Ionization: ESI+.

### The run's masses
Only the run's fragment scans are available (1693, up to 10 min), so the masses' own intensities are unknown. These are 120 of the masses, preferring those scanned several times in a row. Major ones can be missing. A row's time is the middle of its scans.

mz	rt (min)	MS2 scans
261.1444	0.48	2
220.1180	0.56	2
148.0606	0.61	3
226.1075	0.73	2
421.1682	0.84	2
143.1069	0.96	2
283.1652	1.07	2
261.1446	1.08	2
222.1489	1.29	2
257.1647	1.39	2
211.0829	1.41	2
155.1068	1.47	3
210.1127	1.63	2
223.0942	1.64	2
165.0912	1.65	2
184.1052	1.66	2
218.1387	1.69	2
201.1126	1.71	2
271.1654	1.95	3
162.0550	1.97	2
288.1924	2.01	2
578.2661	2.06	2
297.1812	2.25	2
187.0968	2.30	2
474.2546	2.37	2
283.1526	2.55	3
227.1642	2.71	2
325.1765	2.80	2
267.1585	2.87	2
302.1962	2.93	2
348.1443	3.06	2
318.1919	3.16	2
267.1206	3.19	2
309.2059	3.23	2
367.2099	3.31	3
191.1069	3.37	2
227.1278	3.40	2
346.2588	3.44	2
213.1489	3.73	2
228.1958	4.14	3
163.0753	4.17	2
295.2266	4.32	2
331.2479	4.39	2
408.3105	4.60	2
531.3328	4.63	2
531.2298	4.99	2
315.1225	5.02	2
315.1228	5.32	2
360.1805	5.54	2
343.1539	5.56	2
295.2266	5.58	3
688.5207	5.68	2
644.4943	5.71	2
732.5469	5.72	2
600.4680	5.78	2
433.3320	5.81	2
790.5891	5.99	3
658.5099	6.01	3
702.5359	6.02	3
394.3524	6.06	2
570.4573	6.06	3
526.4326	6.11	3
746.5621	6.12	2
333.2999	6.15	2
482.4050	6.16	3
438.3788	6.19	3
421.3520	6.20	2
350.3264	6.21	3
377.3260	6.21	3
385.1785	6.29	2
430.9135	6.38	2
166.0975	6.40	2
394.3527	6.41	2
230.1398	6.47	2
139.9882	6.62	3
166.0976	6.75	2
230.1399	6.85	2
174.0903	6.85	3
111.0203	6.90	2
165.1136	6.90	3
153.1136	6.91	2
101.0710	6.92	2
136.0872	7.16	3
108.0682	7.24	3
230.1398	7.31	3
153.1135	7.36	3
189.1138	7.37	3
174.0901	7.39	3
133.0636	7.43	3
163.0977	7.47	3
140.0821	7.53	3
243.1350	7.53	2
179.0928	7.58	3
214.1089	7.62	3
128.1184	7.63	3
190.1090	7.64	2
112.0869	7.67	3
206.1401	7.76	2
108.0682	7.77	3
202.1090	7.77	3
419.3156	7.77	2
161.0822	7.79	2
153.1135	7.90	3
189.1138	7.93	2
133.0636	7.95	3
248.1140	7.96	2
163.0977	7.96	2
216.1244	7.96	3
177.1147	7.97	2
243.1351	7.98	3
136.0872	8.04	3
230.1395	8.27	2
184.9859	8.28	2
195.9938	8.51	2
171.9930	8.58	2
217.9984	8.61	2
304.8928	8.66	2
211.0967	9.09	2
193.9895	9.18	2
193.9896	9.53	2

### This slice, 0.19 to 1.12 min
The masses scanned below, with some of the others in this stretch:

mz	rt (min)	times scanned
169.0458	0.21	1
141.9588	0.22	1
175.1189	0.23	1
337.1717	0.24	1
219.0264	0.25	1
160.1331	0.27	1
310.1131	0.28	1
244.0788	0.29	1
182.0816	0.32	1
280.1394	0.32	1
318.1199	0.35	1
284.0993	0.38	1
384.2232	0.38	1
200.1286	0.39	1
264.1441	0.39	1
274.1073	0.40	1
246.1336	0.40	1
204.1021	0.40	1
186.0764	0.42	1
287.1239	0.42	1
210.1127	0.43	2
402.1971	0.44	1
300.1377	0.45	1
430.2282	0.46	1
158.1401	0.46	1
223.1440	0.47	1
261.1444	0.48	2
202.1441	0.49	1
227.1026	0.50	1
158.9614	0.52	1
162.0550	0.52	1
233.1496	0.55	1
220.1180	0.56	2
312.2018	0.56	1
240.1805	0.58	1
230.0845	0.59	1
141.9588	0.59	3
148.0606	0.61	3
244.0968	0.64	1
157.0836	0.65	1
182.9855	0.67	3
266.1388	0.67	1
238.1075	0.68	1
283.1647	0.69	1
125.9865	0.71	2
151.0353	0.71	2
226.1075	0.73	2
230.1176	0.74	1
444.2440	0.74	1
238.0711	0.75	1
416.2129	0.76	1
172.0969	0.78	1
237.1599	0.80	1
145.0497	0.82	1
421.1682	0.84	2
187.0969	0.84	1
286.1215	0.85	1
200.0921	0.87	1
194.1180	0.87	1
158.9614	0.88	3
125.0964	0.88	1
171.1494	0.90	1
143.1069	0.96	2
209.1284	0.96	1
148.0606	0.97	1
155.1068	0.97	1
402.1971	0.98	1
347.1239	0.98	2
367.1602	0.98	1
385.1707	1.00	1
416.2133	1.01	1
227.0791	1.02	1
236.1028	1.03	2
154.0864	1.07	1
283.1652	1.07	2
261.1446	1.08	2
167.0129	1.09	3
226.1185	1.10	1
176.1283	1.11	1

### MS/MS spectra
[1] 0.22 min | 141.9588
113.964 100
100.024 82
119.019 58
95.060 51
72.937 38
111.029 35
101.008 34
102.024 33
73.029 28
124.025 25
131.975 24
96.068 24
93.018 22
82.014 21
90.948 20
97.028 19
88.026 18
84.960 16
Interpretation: Reads as iron adduct ion (FeC3H4NO2+). A better scan would help confirm this. Confidence 0.95.

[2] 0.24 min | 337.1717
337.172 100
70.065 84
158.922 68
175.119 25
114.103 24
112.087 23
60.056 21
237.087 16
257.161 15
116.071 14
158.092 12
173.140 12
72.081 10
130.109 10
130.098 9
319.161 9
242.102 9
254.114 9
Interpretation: C12H25N4O7+; most likely C12H24N4O7 as [M+H]+. No structure assigned. Confidence 0.99.
Peaks: 337.172 = C12H25N4O7+ (precursor); 319.161 = C12H23N4O6+ (H2O lost); 257.161 = C11H21N4O3+ (CH4O4 lost); 254.114 = C11H16N3O4+; 242.102 = C11H16NO5+; 237.087 = C11H13N2O4+; 175.119 = C6H15N4O2+; 173.140 = C7H17N4O+; 158.092 = C6H12N3O2+; 130.098 = C5H12N3O+; 116.071 = C5H10NO2+; 114.103 = C5H12N3+; 112.087 = C5H10N3+; 72.081 = C4H10N+; 70.065 = C4H8N+

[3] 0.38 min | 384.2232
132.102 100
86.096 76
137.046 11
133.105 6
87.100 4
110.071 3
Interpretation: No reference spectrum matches. Tentative formulas, best first: C16H34NO9+ 0.49. Small ions: 137.046 C5H5N4O+, 132.102 C6H14NO2+, 86.096 C5H12N+. Commonly read as 86.096 (leucine or isoleucine immonium), though other structures fit.

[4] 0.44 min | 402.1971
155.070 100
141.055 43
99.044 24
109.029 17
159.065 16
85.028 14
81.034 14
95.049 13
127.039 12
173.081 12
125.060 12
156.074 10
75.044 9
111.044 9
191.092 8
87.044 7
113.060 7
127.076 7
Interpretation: C15H32NO11+; most likely C15H28O11 as [M+NH4]+. No structure assigned. Confidence 0.97. Likely class: Organooxygen compounds.
Peaks: 191.092 = C8H15O5+; 173.081 = C8H13O4+; 159.065 = C7H11O4+; 155.070 = C8H11O3+; 141.055 = C7H9O3+; 127.076 = C7H11O2+; 127.039 = C6H7O3+; 125.060 = C7H9O2+; 113.060 = C6H9O2+; 111.044 = C6H7O2+; 109.029 = C6H5O2+; 99.044 = C5H7O2+; 95.049 = C6H7O+; 87.044 = C4H7O2+; 85.028 = C4H5O2+; 81.034 = C5H5O+; 75.044 = C3H7O2+

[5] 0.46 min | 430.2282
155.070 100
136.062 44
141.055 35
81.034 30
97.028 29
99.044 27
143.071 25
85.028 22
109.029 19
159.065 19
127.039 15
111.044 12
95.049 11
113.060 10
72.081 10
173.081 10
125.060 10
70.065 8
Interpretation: Best ion formula, uncertain: C17H36NO11+. Confidence 0.62.
Peaks: 173.081 = C8H13O4+; 159.065 = C7H11O4+; 155.070 = C8H11O3+; 143.071 = C7H11O3+; 141.055 = C7H9O3+; 127.039 = C6H7O3+; 125.060 = C7H9O2+; 113.060 = C6H9O2+; 111.044 = C6H7O2+; 109.029 = C6H5O2+; 99.044 = C5H7O2+; 97.028 = C5H5O2+; 95.049 = C6H7O+; 85.028 = C4H5O2+; 81.034 = C5H5O+

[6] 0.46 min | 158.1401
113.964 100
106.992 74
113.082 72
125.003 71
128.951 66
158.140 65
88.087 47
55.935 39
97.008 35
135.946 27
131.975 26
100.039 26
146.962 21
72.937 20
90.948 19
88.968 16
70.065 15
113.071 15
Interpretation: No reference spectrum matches. No confident formula. Losses from the precursor: C2H7N to 113.082. Small ions: 113.082 C4H9N4+, 88.087 C3H10N3+.

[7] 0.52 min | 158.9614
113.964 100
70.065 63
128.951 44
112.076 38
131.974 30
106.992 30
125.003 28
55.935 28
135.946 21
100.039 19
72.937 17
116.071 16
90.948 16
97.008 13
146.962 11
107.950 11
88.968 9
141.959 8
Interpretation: Likely salt cluster ion. Confidence 0.97.

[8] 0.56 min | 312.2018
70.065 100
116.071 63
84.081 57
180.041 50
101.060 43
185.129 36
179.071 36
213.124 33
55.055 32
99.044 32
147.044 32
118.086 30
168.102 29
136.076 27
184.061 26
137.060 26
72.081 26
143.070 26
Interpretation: Best ion formula, uncertain: C13H30NO7+. The call may need more than this one scan. Confidence 0.69.
Peaks: 168.102 = C9H14NO2+; 147.044 = C9H7O2+; 143.070 = C7H11O3+; 137.060 = C8H9O2+; 101.060 = C5H9O2+; 99.044 = C5H7O2+; 55.055 = C4H7+

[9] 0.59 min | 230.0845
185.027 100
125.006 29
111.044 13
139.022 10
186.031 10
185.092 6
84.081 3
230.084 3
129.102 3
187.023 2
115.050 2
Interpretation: Best ion formula, uncertain: C10H16NO3S+. Confidence 0.55.
Peaks: 230.084 = C10H16NO3S+ (precursor); 185.027 = C8H9O3S+ (C2H7N lost); 139.022 = C7H7OS+ (C3H9NO2 lost); 125.006 = C6H5OS+; 111.044 = C6H7O2+

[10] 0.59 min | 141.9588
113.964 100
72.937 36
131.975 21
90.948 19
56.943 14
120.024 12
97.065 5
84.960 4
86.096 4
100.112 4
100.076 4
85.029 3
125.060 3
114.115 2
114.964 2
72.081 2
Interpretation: Likely inorganic or metal-containing ion. Confidence 0.80.

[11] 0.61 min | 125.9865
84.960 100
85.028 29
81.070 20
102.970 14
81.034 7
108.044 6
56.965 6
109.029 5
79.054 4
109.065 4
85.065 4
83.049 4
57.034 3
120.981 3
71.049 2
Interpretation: Reads as calcium adduct ion (CaC3H4NO2+). Confidence 0.65.

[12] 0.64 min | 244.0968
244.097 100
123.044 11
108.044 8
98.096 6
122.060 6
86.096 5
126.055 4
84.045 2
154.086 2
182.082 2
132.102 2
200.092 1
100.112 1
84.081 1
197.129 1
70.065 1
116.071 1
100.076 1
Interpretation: C14H14NO3+; most likely C14H13NO3 as [M+H]+. No structure assigned. Confidence 0.84.
Peaks: 244.097 = C14H14NO3+ (precursor); 126.055 = C6H8NO2+; 123.044 = C7H7O2+; 122.060 = C7H8NO+; 108.044 = C6H6NO+; 84.045 = C4H6NO+; 70.065 = C4H8N+

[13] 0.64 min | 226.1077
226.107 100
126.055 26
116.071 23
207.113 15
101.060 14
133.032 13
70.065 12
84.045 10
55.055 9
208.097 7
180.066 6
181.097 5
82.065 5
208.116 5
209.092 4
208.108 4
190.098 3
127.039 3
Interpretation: C11H16NO4+; most likely C11H15NO4 as [M+H]+. No structure assigned. Confidence 0.74.
Peaks: 226.107 = C11H16NO4+ (precursor); 208.097 = C11H14NO3+ (H2O lost); 180.066 = C9H10NO3+ (C2H6O lost); 127.039 = C6H7O3+ (C5H9NO lost); 126.055 = C6H8NO2+; 116.071 = C5H10NO2+; 101.060 = C5H9O2+; 84.045 = C4H6NO+; 82.065 = C5H8N+; 70.065 = C4H8N+; 55.055 = C4H7+

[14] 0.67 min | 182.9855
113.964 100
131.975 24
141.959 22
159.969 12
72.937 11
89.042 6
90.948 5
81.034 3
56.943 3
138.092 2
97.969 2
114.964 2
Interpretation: Likely inorganic or metal-containing ion. Confidence 0.80.

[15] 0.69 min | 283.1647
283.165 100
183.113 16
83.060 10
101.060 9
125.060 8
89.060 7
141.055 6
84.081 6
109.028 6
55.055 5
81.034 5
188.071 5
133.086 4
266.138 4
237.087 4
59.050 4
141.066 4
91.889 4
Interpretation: Best ion formula, uncertain: C14H23N2O4+. A better scan would help confirm this. Confidence 0.74.
Peaks: 283.165 = C14H23N2O4+ (precursor); 266.138 = C14H20NO4+ (NH3 lost); 188.071 = C11H10NO2+; 183.113 = C9H15N2O2+; 141.066 = C6H9N2O2+; 141.055 = C7H9O3+; 125.060 = C7H9O2+; 109.028 = C6H5O2+; 101.060 = C5H9O2+; 84.081 = C5H10N+; 83.060 = C4H7N2+; 81.034 = C5H5O+; 59.050 = C3H7O+; 55.055 = C4H7+

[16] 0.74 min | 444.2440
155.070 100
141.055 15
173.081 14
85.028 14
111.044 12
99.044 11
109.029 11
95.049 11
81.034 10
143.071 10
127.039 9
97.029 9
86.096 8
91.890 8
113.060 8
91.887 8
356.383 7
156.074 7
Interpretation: C18H38NO11+; most likely C18H34O11 as [M+NH4]+. No structure assigned. Confidence 0.93. Likely class: Organooxygen compounds.
Peaks: 173.081 = C8H13O4+; 155.070 = C8H11O3+; 143.071 = C7H11O3+; 141.055 = C7H9O3+; 127.039 = C6H7O3+; 113.060 = C6H9O2+; 111.044 = C6H7O2+; 109.029 = C6H5O2+; 99.044 = C5H7O2+; 97.029 = C5H5O2+; 95.049 = C6H7O+; 85.028 = C4H5O2+; 81.034 = C5H5O+
Ranked candidates for C18H34O11 [M+NH4]+: COCC1OC(OC2C(COC)OC(O)C(OC)C2OC)C(OC)C(OC)C1O (18%); COCC1OC(COC)(OC2OC(CO)C(O)C(OC)C2OC)C(OC)C1OC (11%); COCC1OC(OC2C(CO)OC(O)C(OC)C2OC)C(OC)C(OC)C1OC (4%); something else (67%)

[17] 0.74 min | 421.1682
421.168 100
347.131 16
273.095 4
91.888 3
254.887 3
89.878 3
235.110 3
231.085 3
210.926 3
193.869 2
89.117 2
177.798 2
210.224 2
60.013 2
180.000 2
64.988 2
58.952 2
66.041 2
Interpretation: The ion is C16H30NaO11+. Another ion of the same compound would help confirm this.

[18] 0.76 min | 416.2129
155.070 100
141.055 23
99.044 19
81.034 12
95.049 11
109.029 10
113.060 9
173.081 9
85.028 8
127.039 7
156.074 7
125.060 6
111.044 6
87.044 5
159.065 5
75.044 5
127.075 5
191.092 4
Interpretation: C16H34NO11+; most likely C16H30O11 as [M+NH4]+. No structure assigned. Confidence 0.86. Likely class: Organooxygen compounds.
Peaks: 191.092 = C8H15O5+; 173.081 = C8H13O4+; 159.065 = C7H11O4+; 155.070 = C8H11O3+; 141.055 = C7H9O3+; 127.075 = C7H11O2+; 127.039 = C6H7O3+; 125.060 = C7H9O2+; 113.060 = C6H9O2+; 111.044 = C6H7O2+; 109.029 = C6H5O2+; 99.044 = C5H7O2+; 95.049 = C6H7O+; 87.044 = C4H7O2+; 85.028 = C4H5O2+; 81.034 = C5H5O+; 75.044 = C3H7O2+

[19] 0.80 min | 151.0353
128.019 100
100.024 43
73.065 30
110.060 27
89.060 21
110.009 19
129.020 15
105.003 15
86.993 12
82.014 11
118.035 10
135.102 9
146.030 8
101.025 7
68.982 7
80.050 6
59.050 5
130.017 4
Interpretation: Reads as magnesium adduct ion (MgC5H7N2O2+). A better scan would help confirm this. Confidence 0.77.

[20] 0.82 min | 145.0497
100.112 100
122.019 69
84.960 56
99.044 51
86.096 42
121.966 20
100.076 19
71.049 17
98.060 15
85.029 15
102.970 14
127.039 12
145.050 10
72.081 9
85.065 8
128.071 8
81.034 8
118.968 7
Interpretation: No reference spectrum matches. No confident formula. Losses from the precursor: H2O to 127.039, CH2O2 to 99.044, C2H4O2 to 85.029, C2H2O3 to 71.049. Small ions: 127.039 C6H7O3+, 99.044 C5H7O2+, 85.065 C5H9O+, 85.029 C4H5O2+, 81.034 C5H5O+, 71.049 C4H7O+.

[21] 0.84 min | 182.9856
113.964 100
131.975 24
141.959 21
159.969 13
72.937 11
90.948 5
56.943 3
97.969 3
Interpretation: Likely inorganic or metal-containing ion. Confidence 0.80.

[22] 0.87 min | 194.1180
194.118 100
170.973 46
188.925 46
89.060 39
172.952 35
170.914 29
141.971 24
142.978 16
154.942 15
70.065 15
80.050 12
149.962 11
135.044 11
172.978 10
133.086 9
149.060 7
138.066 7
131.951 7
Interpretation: The ion is C11H16NO2+. A better scan would help confirm this. Some main peaks are unassigned, so the spectrum may be mixed.

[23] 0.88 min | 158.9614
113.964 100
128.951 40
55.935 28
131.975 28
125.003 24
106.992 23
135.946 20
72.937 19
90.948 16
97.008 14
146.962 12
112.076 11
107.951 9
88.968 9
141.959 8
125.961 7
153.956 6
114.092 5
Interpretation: Likely salt cluster ion. Confidence 0.80.

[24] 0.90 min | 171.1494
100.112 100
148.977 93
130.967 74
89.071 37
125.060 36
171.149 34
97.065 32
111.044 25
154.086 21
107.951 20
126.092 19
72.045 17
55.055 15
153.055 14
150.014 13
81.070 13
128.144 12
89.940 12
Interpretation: Best ion formula, uncertain: C9H19N2O+. Some main peaks are unassigned, so the spectrum may be mixed.

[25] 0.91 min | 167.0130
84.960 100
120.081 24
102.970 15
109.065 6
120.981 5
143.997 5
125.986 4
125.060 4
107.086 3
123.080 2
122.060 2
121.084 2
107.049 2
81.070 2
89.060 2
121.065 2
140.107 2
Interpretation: Reads as calcium adduct ion (CaC5H7N2O2+). Confidence 0.54.

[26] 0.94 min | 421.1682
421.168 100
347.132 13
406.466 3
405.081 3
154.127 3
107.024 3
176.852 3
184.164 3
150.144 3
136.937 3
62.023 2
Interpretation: The ion is C16H30NaO11+. Another ion of the same compound would help confirm this.

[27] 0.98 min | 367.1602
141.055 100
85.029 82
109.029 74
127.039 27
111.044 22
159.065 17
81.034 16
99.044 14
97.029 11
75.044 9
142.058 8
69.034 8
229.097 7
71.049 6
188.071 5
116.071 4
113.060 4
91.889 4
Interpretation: The ion is C15H27O10+. Another ion of the same compound would help confirm this. Confidence 0.92.
Peaks: 159.065 = C7H11O4+; 141.055 = C7H9O3+; 127.039 = C6H7O3+; 111.044 = C6H7O2+; 109.029 = C6H5O2+; 99.044 = C5H7O2+; 97.029 = C5H5O2+; 85.029 = C4H5O2+; 81.034 = C5H5O+; 75.044 = C3H7O2+; 71.049 = C4H7O+; 69.034 = C4H5O+

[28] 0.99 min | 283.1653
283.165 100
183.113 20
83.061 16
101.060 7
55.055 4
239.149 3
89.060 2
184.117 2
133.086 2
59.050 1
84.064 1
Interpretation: Best ion formula, uncertain: C14H23N2O4+. Confidence 0.62.
Peaks: 283.165 = C14H23N2O4+ (precursor); 183.113 = C9H15N2O2+; 101.060 = C5H9O2+; 83.061 = C4H7N2+; 55.055 = C4H7+
Ranked candidates for C14H23N2O4 [M]+: Cc1n(CCCCC(=O)O)cc[n+]1CCCCC(=O)O (in silico) (16%); something else (84%)

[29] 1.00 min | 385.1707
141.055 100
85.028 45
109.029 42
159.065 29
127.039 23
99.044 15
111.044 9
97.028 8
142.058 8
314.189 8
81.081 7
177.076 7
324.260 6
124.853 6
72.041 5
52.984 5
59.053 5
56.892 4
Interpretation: C15H29O11+; most likely C15H28O11 as [M+H]+. No structure assigned. Confidence 0.88. Likely class: Organooxygen compounds.
Peaks: 177.076 = C7H13O5+; 159.065 = C7H11O4+; 141.055 = C7H9O3+; 127.039 = C6H7O3+; 111.044 = C6H7O2+; 109.029 = C6H5O2+; 99.044 = C5H7O2+; 97.028 = C5H5O2+; 85.028 = C4H5O2+

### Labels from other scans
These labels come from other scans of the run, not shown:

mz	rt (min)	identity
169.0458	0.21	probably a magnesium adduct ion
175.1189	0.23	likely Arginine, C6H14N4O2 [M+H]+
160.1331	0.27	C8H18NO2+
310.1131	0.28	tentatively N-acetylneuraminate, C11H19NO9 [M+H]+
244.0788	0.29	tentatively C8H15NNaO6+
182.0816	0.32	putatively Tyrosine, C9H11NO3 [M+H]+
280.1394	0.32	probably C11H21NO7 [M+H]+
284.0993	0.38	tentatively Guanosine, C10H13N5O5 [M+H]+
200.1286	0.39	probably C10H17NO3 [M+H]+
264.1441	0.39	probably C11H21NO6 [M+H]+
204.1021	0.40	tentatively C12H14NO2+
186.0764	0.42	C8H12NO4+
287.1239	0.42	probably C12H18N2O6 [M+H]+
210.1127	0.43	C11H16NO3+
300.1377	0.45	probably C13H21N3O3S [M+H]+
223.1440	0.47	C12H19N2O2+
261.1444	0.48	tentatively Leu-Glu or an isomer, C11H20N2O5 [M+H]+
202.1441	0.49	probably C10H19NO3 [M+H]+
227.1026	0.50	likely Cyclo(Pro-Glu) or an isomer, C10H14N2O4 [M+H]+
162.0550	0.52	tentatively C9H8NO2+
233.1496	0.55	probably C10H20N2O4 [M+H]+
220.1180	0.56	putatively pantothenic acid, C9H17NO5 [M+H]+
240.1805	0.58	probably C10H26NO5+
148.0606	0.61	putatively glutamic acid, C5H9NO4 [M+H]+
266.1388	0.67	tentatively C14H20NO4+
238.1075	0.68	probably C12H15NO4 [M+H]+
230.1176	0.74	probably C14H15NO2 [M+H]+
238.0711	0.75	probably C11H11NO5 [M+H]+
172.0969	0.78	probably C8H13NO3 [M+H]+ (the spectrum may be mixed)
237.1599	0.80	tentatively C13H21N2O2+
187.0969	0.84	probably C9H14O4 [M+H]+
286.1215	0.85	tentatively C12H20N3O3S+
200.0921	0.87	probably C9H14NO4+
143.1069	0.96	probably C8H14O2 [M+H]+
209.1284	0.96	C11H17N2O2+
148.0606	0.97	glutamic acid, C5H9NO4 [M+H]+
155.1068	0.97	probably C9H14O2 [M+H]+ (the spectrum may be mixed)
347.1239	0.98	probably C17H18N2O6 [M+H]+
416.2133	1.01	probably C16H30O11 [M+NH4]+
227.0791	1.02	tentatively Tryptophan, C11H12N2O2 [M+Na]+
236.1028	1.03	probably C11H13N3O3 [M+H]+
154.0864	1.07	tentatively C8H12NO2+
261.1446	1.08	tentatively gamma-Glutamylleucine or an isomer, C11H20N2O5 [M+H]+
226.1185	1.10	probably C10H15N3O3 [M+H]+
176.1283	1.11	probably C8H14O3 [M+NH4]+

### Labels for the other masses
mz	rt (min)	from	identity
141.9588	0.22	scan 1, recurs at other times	probably an iron adduct ion (perhaps background, or a peak's tail)
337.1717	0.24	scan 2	probably C12H24N4O7 [M+H]+
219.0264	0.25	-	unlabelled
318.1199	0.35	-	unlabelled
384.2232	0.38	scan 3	unlabelled
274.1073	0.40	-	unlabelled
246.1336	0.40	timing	probably [M+H-H2O]+ of the molecule that gives 264.1441 (C11H21NO6)
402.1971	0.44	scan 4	probably C15H28O11 [M+NH4]+
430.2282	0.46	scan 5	tentatively C17H36NO11+
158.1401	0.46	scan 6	unlabelled
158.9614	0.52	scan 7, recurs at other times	probably a salt cluster ion (perhaps background, or a peak's tail)
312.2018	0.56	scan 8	tentatively C13H30NO7+
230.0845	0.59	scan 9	tentatively C10H16NO3S+
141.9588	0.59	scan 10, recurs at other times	probably an inorganic or metal-containing ion (perhaps background, or a peak's tail)
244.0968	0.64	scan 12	probably C14H13NO3 [M+H]+
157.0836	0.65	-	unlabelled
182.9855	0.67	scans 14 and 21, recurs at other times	probably an inorganic or metal-containing ion (perhaps background, or a peak's tail)
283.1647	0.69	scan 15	tentatively C14H23N2O4+
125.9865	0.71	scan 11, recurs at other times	probably a calcium adduct ion (perhaps background, or a peak's tail)
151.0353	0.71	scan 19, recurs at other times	probably a magnesium adduct ion (perhaps background, or a peak's tail)
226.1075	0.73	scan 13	probably C11H15NO4 [M+H]+
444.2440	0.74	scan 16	probably C18H34O11 [M+NH4]+
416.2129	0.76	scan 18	probably C16H30O11 [M+NH4]+
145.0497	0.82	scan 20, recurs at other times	unlabelled (perhaps background, or a peak's tail)
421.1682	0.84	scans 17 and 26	probably C16H30NaO11+
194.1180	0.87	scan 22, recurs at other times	probably C11H16NO2+ (the spectrum may be mixed) (perhaps background, or a peak's tail)
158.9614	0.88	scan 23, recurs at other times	probably a salt cluster ion (perhaps background, or a peak's tail)
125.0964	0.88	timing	probably [M+H-H2O]+ of the molecule that gives 143.1069 (C8H14O2)
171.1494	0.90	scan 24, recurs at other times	tentatively C9H19N2O+ (the spectrum may be mixed) (perhaps background, or a peak's tail)
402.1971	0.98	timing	probably [M+NH4]+ of the molecule that gives 385.1707 (C15H28O11)
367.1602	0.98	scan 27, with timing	probably [M+H-H2O]+ of the molecule that gives 385.1707 (C15H28O11)
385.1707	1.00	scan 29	probably C15H28O11 [M+H]+
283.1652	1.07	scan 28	tentatively C14H23N2O4+
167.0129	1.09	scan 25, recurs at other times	probably a calcium adduct ion (perhaps background, or a peak's tail)

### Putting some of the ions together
- At 0.39 min, 2 masses probably come from one molecule, C11H21NO6: 264.1441 [M+H]+ and 246.1336 [M+H-H2O]+.
- At 0.96 min, 2 masses probably come from one molecule, C8H14O2: 143.1069 [M+H]+ and 125.0964 [M+H-H2O]+.
- At 1.00 min, 3 masses probably come from one molecule, C15H28O11: 385.1707 [M+H]+, 402.1971 [M+NH4]+ and 367.1602 [M+H-H2O]+.